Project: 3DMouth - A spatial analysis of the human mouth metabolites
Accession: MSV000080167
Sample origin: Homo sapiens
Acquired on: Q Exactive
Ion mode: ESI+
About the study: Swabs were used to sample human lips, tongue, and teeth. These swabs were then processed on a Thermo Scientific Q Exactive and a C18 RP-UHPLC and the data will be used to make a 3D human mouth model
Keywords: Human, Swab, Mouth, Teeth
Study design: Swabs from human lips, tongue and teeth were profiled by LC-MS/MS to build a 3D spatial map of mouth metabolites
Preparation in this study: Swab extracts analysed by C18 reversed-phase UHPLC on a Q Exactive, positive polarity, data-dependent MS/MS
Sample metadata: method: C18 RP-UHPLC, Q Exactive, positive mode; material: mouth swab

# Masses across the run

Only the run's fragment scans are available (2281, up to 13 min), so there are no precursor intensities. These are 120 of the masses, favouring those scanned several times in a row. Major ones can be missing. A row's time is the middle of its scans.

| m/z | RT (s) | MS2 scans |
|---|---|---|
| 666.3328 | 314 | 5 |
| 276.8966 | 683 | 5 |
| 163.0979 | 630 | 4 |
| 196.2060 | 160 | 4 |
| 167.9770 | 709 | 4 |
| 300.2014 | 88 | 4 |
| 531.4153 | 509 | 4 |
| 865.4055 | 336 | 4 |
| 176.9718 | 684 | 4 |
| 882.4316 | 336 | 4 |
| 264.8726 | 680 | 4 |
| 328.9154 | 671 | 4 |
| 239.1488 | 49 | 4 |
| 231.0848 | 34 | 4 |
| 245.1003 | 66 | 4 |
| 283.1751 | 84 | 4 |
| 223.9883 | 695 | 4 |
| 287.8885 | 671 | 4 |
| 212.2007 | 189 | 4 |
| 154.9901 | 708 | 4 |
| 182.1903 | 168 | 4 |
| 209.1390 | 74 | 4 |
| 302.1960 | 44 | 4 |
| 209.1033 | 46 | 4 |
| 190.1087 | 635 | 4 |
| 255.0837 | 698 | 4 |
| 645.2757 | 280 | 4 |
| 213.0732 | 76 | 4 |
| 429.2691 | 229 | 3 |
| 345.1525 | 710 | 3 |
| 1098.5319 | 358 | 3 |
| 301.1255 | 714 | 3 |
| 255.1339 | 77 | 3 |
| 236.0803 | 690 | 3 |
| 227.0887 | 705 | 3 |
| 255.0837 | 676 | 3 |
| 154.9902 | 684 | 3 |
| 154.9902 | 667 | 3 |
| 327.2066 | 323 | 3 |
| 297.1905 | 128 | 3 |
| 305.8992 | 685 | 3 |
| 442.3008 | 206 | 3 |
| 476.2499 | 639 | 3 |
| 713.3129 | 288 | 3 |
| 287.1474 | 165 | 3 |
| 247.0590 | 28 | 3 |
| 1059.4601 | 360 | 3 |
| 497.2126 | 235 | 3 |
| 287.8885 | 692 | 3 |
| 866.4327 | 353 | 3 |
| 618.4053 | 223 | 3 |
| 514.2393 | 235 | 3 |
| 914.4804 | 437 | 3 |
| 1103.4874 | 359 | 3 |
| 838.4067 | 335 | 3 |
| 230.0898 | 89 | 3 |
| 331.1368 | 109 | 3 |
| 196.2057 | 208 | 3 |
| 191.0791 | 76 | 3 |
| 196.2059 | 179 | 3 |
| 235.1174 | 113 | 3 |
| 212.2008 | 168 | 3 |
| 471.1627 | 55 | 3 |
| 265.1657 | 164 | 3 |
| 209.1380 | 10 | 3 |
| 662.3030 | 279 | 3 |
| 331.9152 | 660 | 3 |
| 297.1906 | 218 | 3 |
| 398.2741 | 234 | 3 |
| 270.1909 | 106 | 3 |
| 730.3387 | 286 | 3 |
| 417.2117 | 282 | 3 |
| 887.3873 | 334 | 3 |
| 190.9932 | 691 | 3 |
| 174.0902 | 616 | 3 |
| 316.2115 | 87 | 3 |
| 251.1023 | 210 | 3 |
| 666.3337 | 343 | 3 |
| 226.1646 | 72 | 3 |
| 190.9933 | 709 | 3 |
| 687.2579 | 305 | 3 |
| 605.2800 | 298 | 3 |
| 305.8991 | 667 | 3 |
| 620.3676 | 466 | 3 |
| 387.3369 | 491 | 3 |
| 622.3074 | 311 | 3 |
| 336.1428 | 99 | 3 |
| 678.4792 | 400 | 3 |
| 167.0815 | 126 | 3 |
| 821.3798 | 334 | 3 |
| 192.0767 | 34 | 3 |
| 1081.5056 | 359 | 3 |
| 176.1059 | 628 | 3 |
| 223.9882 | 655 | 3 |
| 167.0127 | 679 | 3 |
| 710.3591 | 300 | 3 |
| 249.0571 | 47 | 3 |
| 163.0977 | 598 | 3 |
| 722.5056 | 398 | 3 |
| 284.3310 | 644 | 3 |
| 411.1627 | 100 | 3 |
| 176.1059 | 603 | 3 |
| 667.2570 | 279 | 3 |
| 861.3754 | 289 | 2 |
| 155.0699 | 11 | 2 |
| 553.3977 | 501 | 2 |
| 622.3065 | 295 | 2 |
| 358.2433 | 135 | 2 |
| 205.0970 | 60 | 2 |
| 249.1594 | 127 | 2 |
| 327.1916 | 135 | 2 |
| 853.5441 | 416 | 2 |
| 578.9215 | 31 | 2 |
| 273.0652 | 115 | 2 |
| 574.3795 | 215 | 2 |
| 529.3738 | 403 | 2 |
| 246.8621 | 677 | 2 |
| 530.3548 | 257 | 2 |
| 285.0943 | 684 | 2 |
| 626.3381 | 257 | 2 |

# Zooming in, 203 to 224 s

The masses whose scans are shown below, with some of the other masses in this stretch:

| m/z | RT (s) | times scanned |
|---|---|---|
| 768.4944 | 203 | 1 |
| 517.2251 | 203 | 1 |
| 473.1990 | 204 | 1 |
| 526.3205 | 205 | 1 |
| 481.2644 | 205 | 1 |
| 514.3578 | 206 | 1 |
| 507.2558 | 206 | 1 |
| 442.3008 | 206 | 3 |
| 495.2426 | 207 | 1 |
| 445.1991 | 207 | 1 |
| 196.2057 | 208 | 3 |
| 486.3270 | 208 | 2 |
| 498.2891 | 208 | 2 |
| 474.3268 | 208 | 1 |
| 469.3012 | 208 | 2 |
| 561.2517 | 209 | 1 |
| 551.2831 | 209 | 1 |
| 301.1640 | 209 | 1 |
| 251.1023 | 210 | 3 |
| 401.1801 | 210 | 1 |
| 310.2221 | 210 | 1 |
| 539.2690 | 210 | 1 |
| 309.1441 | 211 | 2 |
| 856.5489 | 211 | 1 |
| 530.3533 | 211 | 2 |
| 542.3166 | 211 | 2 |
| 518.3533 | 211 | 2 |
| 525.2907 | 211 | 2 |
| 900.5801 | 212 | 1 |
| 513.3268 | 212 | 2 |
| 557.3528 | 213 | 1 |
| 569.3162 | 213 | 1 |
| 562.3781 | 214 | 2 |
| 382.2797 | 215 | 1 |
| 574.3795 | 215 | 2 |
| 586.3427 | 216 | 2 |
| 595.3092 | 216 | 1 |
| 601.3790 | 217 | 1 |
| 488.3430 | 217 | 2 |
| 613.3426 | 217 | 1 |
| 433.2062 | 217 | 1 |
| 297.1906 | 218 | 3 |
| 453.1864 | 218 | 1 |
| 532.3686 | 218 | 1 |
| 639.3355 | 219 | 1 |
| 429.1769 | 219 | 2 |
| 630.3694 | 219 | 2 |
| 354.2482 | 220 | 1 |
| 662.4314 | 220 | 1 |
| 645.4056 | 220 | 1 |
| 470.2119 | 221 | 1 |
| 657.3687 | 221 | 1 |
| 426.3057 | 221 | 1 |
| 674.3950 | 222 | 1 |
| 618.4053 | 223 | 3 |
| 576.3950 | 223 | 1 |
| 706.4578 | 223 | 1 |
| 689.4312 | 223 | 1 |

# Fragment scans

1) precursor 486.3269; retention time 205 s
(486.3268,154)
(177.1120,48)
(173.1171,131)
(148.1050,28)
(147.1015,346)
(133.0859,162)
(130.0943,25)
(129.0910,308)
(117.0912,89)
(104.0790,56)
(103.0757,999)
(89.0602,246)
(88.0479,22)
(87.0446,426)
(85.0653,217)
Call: Tentatively C=CCOCCOCCOCCOCCOCCOCCOCCOCCOCCOC (C22H44O10, [M+NH4]+). Likely class: Organooxygen compounds.
Candidates for C22H44O10 [M+NH4]+, with the chance of each: C=CCOCCOCCOCCOCCOCCOCCOCCOCCOCCOC 0.61 | not listed 0.39

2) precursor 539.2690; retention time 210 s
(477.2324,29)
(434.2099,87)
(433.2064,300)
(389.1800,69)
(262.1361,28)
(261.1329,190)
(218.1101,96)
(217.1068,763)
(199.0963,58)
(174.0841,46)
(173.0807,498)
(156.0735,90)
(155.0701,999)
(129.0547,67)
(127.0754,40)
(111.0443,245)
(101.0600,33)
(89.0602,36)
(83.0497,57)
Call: Likely formula C24H42O13 ([M+H]+, ion C24H43O13+). Likely class: Carboxylic acids and derivatives.
Candidates for C24H42O13 [M+H]+, with the chance of each: O=C(CCCCC(=O)OCCOCCOC(=O)CCCCC(=O)OCCOCCO)OCCOCCO (in silico) 0.13 | not listed 0.87

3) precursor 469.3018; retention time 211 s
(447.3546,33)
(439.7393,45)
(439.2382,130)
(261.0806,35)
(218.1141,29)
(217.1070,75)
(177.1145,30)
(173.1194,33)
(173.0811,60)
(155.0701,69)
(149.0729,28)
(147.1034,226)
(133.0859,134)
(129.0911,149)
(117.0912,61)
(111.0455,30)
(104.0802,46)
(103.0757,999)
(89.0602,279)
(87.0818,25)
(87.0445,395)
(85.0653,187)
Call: Appears at about the same time as scan 1, and the two masses fit one molecule, C22H44O10, as [M+NH4]+ there and [M+H]+ here. So this ion is probably C22H45O10+.

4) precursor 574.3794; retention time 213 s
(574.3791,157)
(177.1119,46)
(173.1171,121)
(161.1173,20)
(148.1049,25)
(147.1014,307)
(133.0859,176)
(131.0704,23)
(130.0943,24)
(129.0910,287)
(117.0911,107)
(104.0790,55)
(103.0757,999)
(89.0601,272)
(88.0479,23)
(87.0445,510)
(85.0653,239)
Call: Likely formula C26H52O12 ([M+NH4]+, ion C26H56NO12+). Likely class: Organooxygen compounds.
Candidates for C26H52O12 [M+NH4]+, with the chance of each: C=CCOCCOCCOCCOCCOCCOCCOCCOCCOCCOCCOCCOC 0.50 | COCCOCCOCCOCCOCCOCCOCCOCCOCCOCCOC1CCCCO1 0.06 | COCCOCCOCCOCCOCCOCCOCCOCCOCCOCCC(=O)OC(C)(C)C 0.05 | not listed 0.39

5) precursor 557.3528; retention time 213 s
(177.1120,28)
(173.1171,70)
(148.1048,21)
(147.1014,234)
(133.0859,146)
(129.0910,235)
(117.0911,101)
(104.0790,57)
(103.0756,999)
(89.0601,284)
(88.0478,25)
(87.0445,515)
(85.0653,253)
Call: Elutes with scan 4, and together they fit one molecule, C26H52O12, as [M+NH4]+ there and [M+H]+ here. Tentatively C=CCOCCOCCOCCOCCOCCOCCOCCOCCOCCOCCOCCOC (C26H52O12, [M+H]+). Likely class: Organooxygen compounds.
Candidates for C26H52O12 [M+H]+, with the chance of each: C=CCOCCOCCOCCOCCOCCOCCOCCOCCOCCOCCOCCOC 0.61 | COCCOCCOCCOCCOCCOCCOCCOCCOCCOCCOC1CCCCO1 0.06 | C=COCCCOCCOCCOCCOCCOCCOCCOCCOCCOCCOCCOC 0.03 | not listed 0.30

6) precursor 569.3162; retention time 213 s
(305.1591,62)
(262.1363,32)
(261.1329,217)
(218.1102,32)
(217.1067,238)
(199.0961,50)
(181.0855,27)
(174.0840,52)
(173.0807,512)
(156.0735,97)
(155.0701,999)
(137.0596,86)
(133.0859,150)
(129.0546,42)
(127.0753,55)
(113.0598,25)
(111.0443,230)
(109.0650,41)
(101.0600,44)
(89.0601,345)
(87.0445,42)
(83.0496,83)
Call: Composition C26H49O13+; not identified further.

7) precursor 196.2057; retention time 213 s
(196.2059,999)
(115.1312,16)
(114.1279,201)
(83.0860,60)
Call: Likely N,N-Dicyclohexylmethylamine, CN(C1CCCCC1)C1CCCCC1 (C13H25N, [M+H]+). Likely class: Organonitrogen compounds.
Candidates for C13H25N [M+H]+, with the chance of each: N,N-Dicyclohexylmethylamine, CN(C1CCCCC1)C1CCCCC1 0.88 | N-hept-6-enylcyclohexanamine, C=CCCCCCNC1CCCCC1 0.05 | not listed 0.07

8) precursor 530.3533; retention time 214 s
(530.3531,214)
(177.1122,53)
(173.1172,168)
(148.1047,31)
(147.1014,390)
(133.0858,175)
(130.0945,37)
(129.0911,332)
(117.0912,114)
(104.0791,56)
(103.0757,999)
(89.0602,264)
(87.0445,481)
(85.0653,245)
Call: Tentatively C=CCOCCOCCOCCOCCOCCOCCOCCOCCOCCOCCOC (C24H48O11, [M+NH4]+). Likely class: Organooxygen compounds.
Candidates for C24H48O11 [M+NH4]+, with the chance of each: C=CCOCCOCCOCCOCCOCCOCCOCCOCCOCCOCCOC 0.53 | C=COCCCOCCOCCOCCOCCOCCOCCOCCOCCOCCOC 0.03 | not listed 0.44

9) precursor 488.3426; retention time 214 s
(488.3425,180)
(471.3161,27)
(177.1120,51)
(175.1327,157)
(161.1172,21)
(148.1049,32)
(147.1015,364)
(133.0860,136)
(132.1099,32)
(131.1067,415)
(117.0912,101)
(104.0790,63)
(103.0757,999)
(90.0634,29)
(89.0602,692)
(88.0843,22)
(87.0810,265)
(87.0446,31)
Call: Likely formula C22H46O10 ([M+NH4]+, ion C22H50NO10+). Likely class: Organooxygen compounds.
Candidates for C22H46O10 [M+NH4]+, with the chance of each: CCCOCCOCCOCCOCCOCCOCCOCCOCCOCCOC 0.49 | COCCOCCOCCOCCOCCOCCOCCOCCOCCOC(C)C 0.14 | not listed 0.37

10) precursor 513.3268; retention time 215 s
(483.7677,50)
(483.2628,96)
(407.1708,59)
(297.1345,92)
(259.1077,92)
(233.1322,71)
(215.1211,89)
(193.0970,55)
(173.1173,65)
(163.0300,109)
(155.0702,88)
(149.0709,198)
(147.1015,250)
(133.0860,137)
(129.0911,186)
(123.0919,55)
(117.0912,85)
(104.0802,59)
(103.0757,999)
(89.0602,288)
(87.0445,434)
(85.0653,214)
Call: Comes out with scan 8, and the two masses fit one molecule, C24H48O11, as [M+NH4]+ there and [M+H]+ here. The ion is then C24H49O11+.
Candidates for C24H48O11 [M+H]+, with the chance of each: C=CCOCCOCCOCCOCCOCCOCCOCCOCCOCCOCCOC 0.14 | not listed 0.86

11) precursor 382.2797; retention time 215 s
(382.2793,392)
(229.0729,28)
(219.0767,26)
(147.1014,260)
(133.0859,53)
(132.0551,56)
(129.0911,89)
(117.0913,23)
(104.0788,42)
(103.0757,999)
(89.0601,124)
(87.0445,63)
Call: Composition C18H40NO7+; not identified further. Likely class: Organooxygen compounds.
Candidates for C18H36O7 [M+NH4]+, with the chance of each: C=CCCCOCCOCCOCCOCCOCCOCCOC 0.17 | not listed 0.83

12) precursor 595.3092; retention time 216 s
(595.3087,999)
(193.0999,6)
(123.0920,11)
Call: Elutes with scan 5, and together they fit one molecule, C26H52O12, as [M+H]+ there and [M+K]+ here. That would make the ion C26H52KO12+.

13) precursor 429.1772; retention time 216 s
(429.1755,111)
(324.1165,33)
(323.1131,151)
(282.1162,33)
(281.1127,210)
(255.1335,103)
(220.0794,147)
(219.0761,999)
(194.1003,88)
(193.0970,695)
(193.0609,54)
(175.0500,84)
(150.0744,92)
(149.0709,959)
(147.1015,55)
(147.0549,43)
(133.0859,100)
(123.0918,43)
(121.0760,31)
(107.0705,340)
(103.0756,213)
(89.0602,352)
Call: Best ion formula, uncertain: C21H25N4O6+.
Candidates for C21H24N4O6 [M+H]+, with the chance of each: Cc1ccc(NC(=O)Nc2ccc(C)c(NC(=O)OCCOCCO)c2)cc1N=C=O (in silico) 0.14 | not listed 0.86

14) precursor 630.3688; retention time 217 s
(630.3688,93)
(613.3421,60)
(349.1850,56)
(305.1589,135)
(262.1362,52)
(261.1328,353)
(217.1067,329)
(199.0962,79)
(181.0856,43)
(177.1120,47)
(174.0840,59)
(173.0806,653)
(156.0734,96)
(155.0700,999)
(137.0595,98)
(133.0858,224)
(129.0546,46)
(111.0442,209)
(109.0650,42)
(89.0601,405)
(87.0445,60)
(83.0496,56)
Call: Likely formula C28H52O14 ([M+NH4]+, ion C28H56NO14+).

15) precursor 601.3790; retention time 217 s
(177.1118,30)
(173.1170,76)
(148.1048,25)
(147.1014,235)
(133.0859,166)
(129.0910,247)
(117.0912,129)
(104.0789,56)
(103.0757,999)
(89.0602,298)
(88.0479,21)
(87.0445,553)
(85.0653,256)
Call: Composition C28H57O13+; not identified further.

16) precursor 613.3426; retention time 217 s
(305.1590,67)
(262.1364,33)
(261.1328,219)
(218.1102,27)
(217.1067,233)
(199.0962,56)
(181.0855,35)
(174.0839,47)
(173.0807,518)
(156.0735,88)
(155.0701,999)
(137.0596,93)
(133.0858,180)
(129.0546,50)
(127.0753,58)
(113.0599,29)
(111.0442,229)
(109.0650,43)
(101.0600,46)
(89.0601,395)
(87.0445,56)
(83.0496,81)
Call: Elutes with scan 14, and the two masses fit one molecule, C28H52O14, as [M+NH4]+ there and [M+H]+ here. That would make the ion C28H53O14+.

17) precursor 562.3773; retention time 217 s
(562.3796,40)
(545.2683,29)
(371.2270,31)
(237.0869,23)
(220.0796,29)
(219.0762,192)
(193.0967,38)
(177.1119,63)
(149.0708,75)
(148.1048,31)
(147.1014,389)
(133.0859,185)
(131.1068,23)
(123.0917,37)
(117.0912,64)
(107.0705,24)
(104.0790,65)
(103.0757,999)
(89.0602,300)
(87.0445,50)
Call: Likely formula C25H52O12 ([M+NH4]+, ion C25H56NO12+). Likely class: Organooxygen compounds.

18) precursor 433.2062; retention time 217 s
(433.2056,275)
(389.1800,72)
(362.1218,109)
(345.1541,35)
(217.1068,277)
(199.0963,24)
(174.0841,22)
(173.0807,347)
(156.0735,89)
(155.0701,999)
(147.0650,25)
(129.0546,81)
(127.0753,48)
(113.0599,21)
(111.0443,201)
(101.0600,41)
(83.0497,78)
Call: Composition C20H33O10+; not identified further. Likely class: Carboxylic acids and derivatives. Possibly formed in the source.

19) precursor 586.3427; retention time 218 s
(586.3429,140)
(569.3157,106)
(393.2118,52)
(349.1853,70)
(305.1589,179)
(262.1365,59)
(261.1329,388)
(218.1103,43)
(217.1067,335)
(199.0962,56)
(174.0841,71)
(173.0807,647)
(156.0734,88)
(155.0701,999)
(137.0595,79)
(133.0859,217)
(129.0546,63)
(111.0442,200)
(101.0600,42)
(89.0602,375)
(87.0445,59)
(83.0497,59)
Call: Likely formula C26H48O13 ([M+NH4]+, ion C26H52NO13+).

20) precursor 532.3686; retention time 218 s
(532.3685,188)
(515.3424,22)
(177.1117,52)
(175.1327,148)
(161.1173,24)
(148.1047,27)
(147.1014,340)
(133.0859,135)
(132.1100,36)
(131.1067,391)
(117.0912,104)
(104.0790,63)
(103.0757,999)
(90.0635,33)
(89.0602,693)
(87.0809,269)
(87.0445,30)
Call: Likely formula C24H50O11 ([M+NH4]+, ion C24H54NO11+). Likely class: Organooxygen compounds.

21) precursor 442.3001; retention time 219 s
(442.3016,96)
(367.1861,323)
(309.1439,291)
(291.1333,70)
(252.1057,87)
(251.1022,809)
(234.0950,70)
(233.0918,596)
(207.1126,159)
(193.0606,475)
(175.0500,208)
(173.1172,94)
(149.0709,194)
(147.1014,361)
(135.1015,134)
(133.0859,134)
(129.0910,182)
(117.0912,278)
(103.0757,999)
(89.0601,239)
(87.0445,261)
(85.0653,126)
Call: Composition C20H44NO9+; not identified further.

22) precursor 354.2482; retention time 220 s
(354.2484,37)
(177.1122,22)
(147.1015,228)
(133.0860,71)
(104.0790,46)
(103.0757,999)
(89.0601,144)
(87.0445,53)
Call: Likely formula C16H32O7 ([M+NH4]+, ion C16H36NO7+). Likely class: Organooxygen compounds.

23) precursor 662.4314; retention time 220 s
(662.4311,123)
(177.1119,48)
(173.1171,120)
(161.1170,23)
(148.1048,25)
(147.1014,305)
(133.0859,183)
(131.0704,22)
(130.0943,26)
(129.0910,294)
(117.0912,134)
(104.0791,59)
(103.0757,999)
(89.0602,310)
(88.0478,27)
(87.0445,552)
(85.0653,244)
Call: Likely formula C30H60O14 ([M+NH4]+, ion C30H64NO14+). Likely class: Organooxygen compounds.

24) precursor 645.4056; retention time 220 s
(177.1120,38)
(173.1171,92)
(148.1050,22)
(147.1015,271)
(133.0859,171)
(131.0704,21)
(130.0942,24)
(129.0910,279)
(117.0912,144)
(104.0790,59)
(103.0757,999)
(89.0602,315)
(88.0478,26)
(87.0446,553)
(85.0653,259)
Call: Elutes with scan 23, and together they fit one molecule, C30H60O14, as [M+NH4]+ there and [M+H]+ here. So this ion is probably C30H61O14+.

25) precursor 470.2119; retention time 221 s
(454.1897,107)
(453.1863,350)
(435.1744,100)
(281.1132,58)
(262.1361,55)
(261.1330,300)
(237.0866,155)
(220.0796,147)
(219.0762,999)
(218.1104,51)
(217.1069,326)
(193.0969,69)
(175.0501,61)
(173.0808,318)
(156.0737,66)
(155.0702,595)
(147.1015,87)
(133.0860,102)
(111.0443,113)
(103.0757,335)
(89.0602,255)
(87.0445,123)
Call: Losses from the precursor: NH3 to 453.1863, H2O + NH3 to 435.1744. By mass alone: 89.0602 C4H9O2+, 87.0445 C4H7O2+. Often a marker: 89.0602 (polyethylene glycol unit); isomers are possible. Tentative formulas, best first: C19H33N3NaO9+ 0.16.

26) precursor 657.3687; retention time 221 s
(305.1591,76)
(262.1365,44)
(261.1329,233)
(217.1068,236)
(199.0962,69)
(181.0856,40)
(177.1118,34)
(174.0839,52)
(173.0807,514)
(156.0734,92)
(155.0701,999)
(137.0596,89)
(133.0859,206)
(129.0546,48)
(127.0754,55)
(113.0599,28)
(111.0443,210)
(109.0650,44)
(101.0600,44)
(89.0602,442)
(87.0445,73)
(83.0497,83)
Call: Composition C30H57O15+; not identified further.

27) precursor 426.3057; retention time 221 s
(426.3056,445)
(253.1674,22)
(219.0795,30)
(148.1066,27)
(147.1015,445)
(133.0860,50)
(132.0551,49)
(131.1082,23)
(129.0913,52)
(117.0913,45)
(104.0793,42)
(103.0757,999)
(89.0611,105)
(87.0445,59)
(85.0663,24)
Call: Composition C20H44NO8+; not identified further.

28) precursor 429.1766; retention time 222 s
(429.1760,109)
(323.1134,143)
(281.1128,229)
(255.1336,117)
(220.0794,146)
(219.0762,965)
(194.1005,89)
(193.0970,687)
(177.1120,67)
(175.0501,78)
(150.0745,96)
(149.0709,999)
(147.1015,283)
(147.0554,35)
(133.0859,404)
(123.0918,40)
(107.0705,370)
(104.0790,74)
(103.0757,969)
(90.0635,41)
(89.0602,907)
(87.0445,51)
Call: Best ion formula, uncertain: C21H25N4O6+.
Candidates for C21H24N4O6 [M+H]+, with the chance of each: Cc1ccc(NC(=O)Nc2ccc(C)c(NC(=O)OCCOCCO)c2)cc1N=C=O (in silico) 0.14 | not listed 0.86

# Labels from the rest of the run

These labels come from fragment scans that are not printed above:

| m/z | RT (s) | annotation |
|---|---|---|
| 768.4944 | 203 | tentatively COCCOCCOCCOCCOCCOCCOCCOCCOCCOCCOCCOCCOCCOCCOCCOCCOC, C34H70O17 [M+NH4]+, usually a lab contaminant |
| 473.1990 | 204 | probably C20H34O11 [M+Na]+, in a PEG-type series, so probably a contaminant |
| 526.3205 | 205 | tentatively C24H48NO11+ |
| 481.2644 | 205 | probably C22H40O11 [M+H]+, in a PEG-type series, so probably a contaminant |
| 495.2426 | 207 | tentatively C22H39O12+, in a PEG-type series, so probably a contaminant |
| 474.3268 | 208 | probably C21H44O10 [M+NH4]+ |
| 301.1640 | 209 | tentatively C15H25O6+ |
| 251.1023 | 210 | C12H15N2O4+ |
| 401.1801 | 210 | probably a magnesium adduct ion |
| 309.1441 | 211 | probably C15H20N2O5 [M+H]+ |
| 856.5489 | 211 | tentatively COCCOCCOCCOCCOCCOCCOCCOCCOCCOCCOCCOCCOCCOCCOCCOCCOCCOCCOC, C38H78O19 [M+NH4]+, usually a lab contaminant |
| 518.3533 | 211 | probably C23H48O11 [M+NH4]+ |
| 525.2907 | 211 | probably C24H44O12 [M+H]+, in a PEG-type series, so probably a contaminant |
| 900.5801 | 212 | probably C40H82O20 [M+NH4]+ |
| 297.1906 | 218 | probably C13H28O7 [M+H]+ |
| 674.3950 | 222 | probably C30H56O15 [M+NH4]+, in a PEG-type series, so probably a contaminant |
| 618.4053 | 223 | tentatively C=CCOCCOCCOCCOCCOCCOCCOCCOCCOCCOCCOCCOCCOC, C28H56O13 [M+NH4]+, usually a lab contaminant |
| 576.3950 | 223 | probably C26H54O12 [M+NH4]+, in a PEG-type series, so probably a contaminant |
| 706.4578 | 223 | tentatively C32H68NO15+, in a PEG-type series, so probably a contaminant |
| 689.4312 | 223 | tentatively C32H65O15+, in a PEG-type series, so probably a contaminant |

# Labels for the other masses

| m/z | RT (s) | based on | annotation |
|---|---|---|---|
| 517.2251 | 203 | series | likely an ethoxylated polymer, in a series with steps of C2H4O |
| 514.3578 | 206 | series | likely an ethoxylated polymer, in a series with steps of C2H4O |
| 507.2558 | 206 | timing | probably [M+K]+ of the molecule that gives 486.3270 (tentatively C=CCOCCOCCOCCOCCOCCOCCOCCOCCOCCOC), usually a lab contaminant |
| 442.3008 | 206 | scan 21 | C20H44NO9+, in a PEG-type series, so probably a contaminant |
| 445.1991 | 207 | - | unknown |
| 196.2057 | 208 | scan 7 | likely N,N-Dicyclohexylmethylamine, C13H25N [M+H]+, usually a lab contaminant |
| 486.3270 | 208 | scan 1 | tentatively C=CCOCCOCCOCCOCCOCCOCCOCCOCCOCCOC, C22H44O10 [M+NH4]+, usually a lab contaminant |
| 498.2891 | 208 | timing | probably [M+NH4]+ of the molecule that gives 481.2644 (C22H40O11), in a PEG-type series, so probably a contaminant |
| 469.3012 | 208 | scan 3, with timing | probably [M+H]+ of the molecule that gives 486.3270 (tentatively C=CCOCCOCCOCCOCCOCCOCCOCCOCCOCCOC), usually a lab contaminant |
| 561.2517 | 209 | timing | probably [M+Na]+ of the molecule that gives 539.2690 (C24H42O13), in a PEG-type series, so probably a contaminant |
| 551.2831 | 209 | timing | probably [M+K]+ of the molecule that gives 530.3533 (tentatively C=CCOCCOCCOCCOCCOCCOCCOCCOCCOCCOCCOC), usually a lab contaminant |
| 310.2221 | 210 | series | likely an ethoxylated polymer, in a series with steps of C2H4O |
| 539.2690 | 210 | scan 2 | probably C24H42O13 [M+H]+, in a PEG-type series, so probably a contaminant |
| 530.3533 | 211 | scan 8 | tentatively C=CCOCCOCCOCCOCCOCCOCCOCCOCCOCCOCCOC, C24H48O11 [M+NH4]+, usually a lab contaminant |
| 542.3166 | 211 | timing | probably [M+NH4]+ of the molecule that gives 525.2907 (C24H44O12), in a PEG-type series, so probably a contaminant |
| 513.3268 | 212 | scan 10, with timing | probably [M+H]+ of the molecule that gives 530.3533 (tentatively C=CCOCCOCCOCCOCCOCCOCCOCCOCCOCCOCCOC), usually a lab contaminant |
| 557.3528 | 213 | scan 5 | tentatively C=CCOCCOCCOCCOCCOCCOCCOCCOCCOCCOCCOCCOC, C26H52O12 [M+H]+, usually a lab contaminant |
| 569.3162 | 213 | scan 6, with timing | probably [M+H]+ of the molecule that gives 586.3427 (C26H48O13), in a PEG-type series, so probably a contaminant |
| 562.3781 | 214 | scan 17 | probably C25H52O12 [M+NH4]+ |
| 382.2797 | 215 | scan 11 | C18H40NO7+, in a PEG-type series, so probably a contaminant |
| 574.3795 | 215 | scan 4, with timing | probably [M+NH4]+ of the molecule that gives 557.3528 (tentatively C=CCOCCOCCOCCOCCOCCOCCOCCOCCOCCOCCOCCOC), usually a lab contaminant |
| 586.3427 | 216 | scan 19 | probably C26H48O13 [M+NH4]+, in a PEG-type series, so probably a contaminant |
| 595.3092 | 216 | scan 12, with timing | probably [M+K]+ of the molecule that gives 557.3528 (tentatively C=CCOCCOCCOCCOCCOCCOCCOCCOCCOCCOCCOCCOC), usually a lab contaminant |
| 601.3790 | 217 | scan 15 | C28H57O13+, in a PEG-type series, so probably a contaminant |
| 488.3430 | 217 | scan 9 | probably C22H46O10 [M+NH4]+, in a PEG-type series, so probably a contaminant |
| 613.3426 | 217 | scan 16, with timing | probably [M+H]+ of the molecule that gives 630.3694 (C28H52O14), in a PEG-type series, so probably a contaminant |
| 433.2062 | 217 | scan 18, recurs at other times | C20H33O10+ (perhaps background, or a peak's tail) |
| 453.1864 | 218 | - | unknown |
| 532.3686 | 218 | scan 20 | probably C24H50O11 [M+NH4]+, in a PEG-type series, so probably a contaminant |
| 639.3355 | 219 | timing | probably [M+K]+ of the molecule that gives 618.4053 (tentatively C=CCOCCOCCOCCOCCOCCOCCOCCOCCOCCOCCOCCOCCOC), usually a lab contaminant |
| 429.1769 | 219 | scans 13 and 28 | tentatively C21H25N4O6+ |
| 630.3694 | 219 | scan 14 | probably C28H52O14 [M+NH4]+, in a PEG-type series, so probably a contaminant |
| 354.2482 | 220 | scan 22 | probably C16H32O7 [M+NH4]+, in a PEG-type series, so probably a contaminant |
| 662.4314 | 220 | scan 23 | probably C30H60O14 [M+NH4]+, in a PEG-type series, so probably a contaminant |
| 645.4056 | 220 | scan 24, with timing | probably [M+H]+ of the molecule that gives 662.4314 (C30H60O14), in a PEG-type series, so probably a contaminant |
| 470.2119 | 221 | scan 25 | unknown |
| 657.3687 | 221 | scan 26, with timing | probably [M+H]+ of the molecule that gives 674.3950 (C30H56O15), in a PEG-type series, so probably a contaminant |
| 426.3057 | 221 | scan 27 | C20H44NO8+, in a PEG-type series, so probably a contaminant |

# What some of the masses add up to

- At 205 s, 2 masses probably come from one molecule, C22H40O11, in a PEG-type series, so probably a contaminant: 481.2644 [M+H]+ and 498.2891 [M+NH4]+.
- At 208 s, 3 masses probably come from one molecule, tentatively C=CCOCCOCCOCCOCCOCCOCCOCCOCCOCCOC (C22H44O10), usually a lab contaminant: 486.3270 [M+NH4]+, 469.3012 [M+H]+ and 507.2558 [M+K]+.
- At 210 s, 2 masses probably come from one molecule, C24H42O13, in a PEG-type series, so probably a contaminant: 539.2690 [M+H]+ and 561.2517 [M+Na]+.
- At 211 s, 3 masses probably come from one molecule, tentatively C=CCOCCOCCOCCOCCOCCOCCOCCOCCOCCOCCOC (C24H48O11), usually a lab contaminant: 530.3533 [M+NH4]+, 513.3268 [M+H]+ and 551.2831 [M+K]+.
- At 211 s, 2 masses probably come from one molecule, C24H44O12, in a PEG-type series, so probably a contaminant: 525.2907 [M+H]+ and 542.3166 [M+NH4]+.
- At 213 s, 3 masses probably come from one molecule, tentatively C=CCOCCOCCOCCOCCOCCOCCOCCOCCOCCOCCOCCOC (C26H52O12), usually a lab contaminant: 557.3528 [M+H]+, 574.3795 [M+NH4]+ and 595.3092 [M+K]+.
- At 216 s, 2 masses probably come from one molecule, C26H48O13, in a PEG-type series, so probably a contaminant: 586.3427 [M+NH4]+ and 569.3162 [M+H]+.
- At 219 s, 2 masses probably come from one molecule, C28H52O14, in a PEG-type series, so probably a contaminant: 630.3694 [M+NH4]+ and 613.3426 [M+H]+.
- At 220 s, 2 masses probably come from one molecule, C30H60O14, in a PEG-type series, so probably a contaminant: 662.4314 [M+NH4]+ and 645.4056 [M+H]+.
- At 222 s, 2 masses probably come from one molecule, C30H56O15, in a PEG-type series, so probably a contaminant: 674.3950 [M+NH4]+ and 657.3687 [M+H]+.
- At 223 s, 2 masses probably come from one molecule, tentatively C=CCOCCOCCOCCOCCOCCOCCOCCOCCOCCOCCOCCOCCOC (C28H56O13), usually a lab contaminant: 618.4053 [M+NH4]+ and 639.3355 [M+K]+.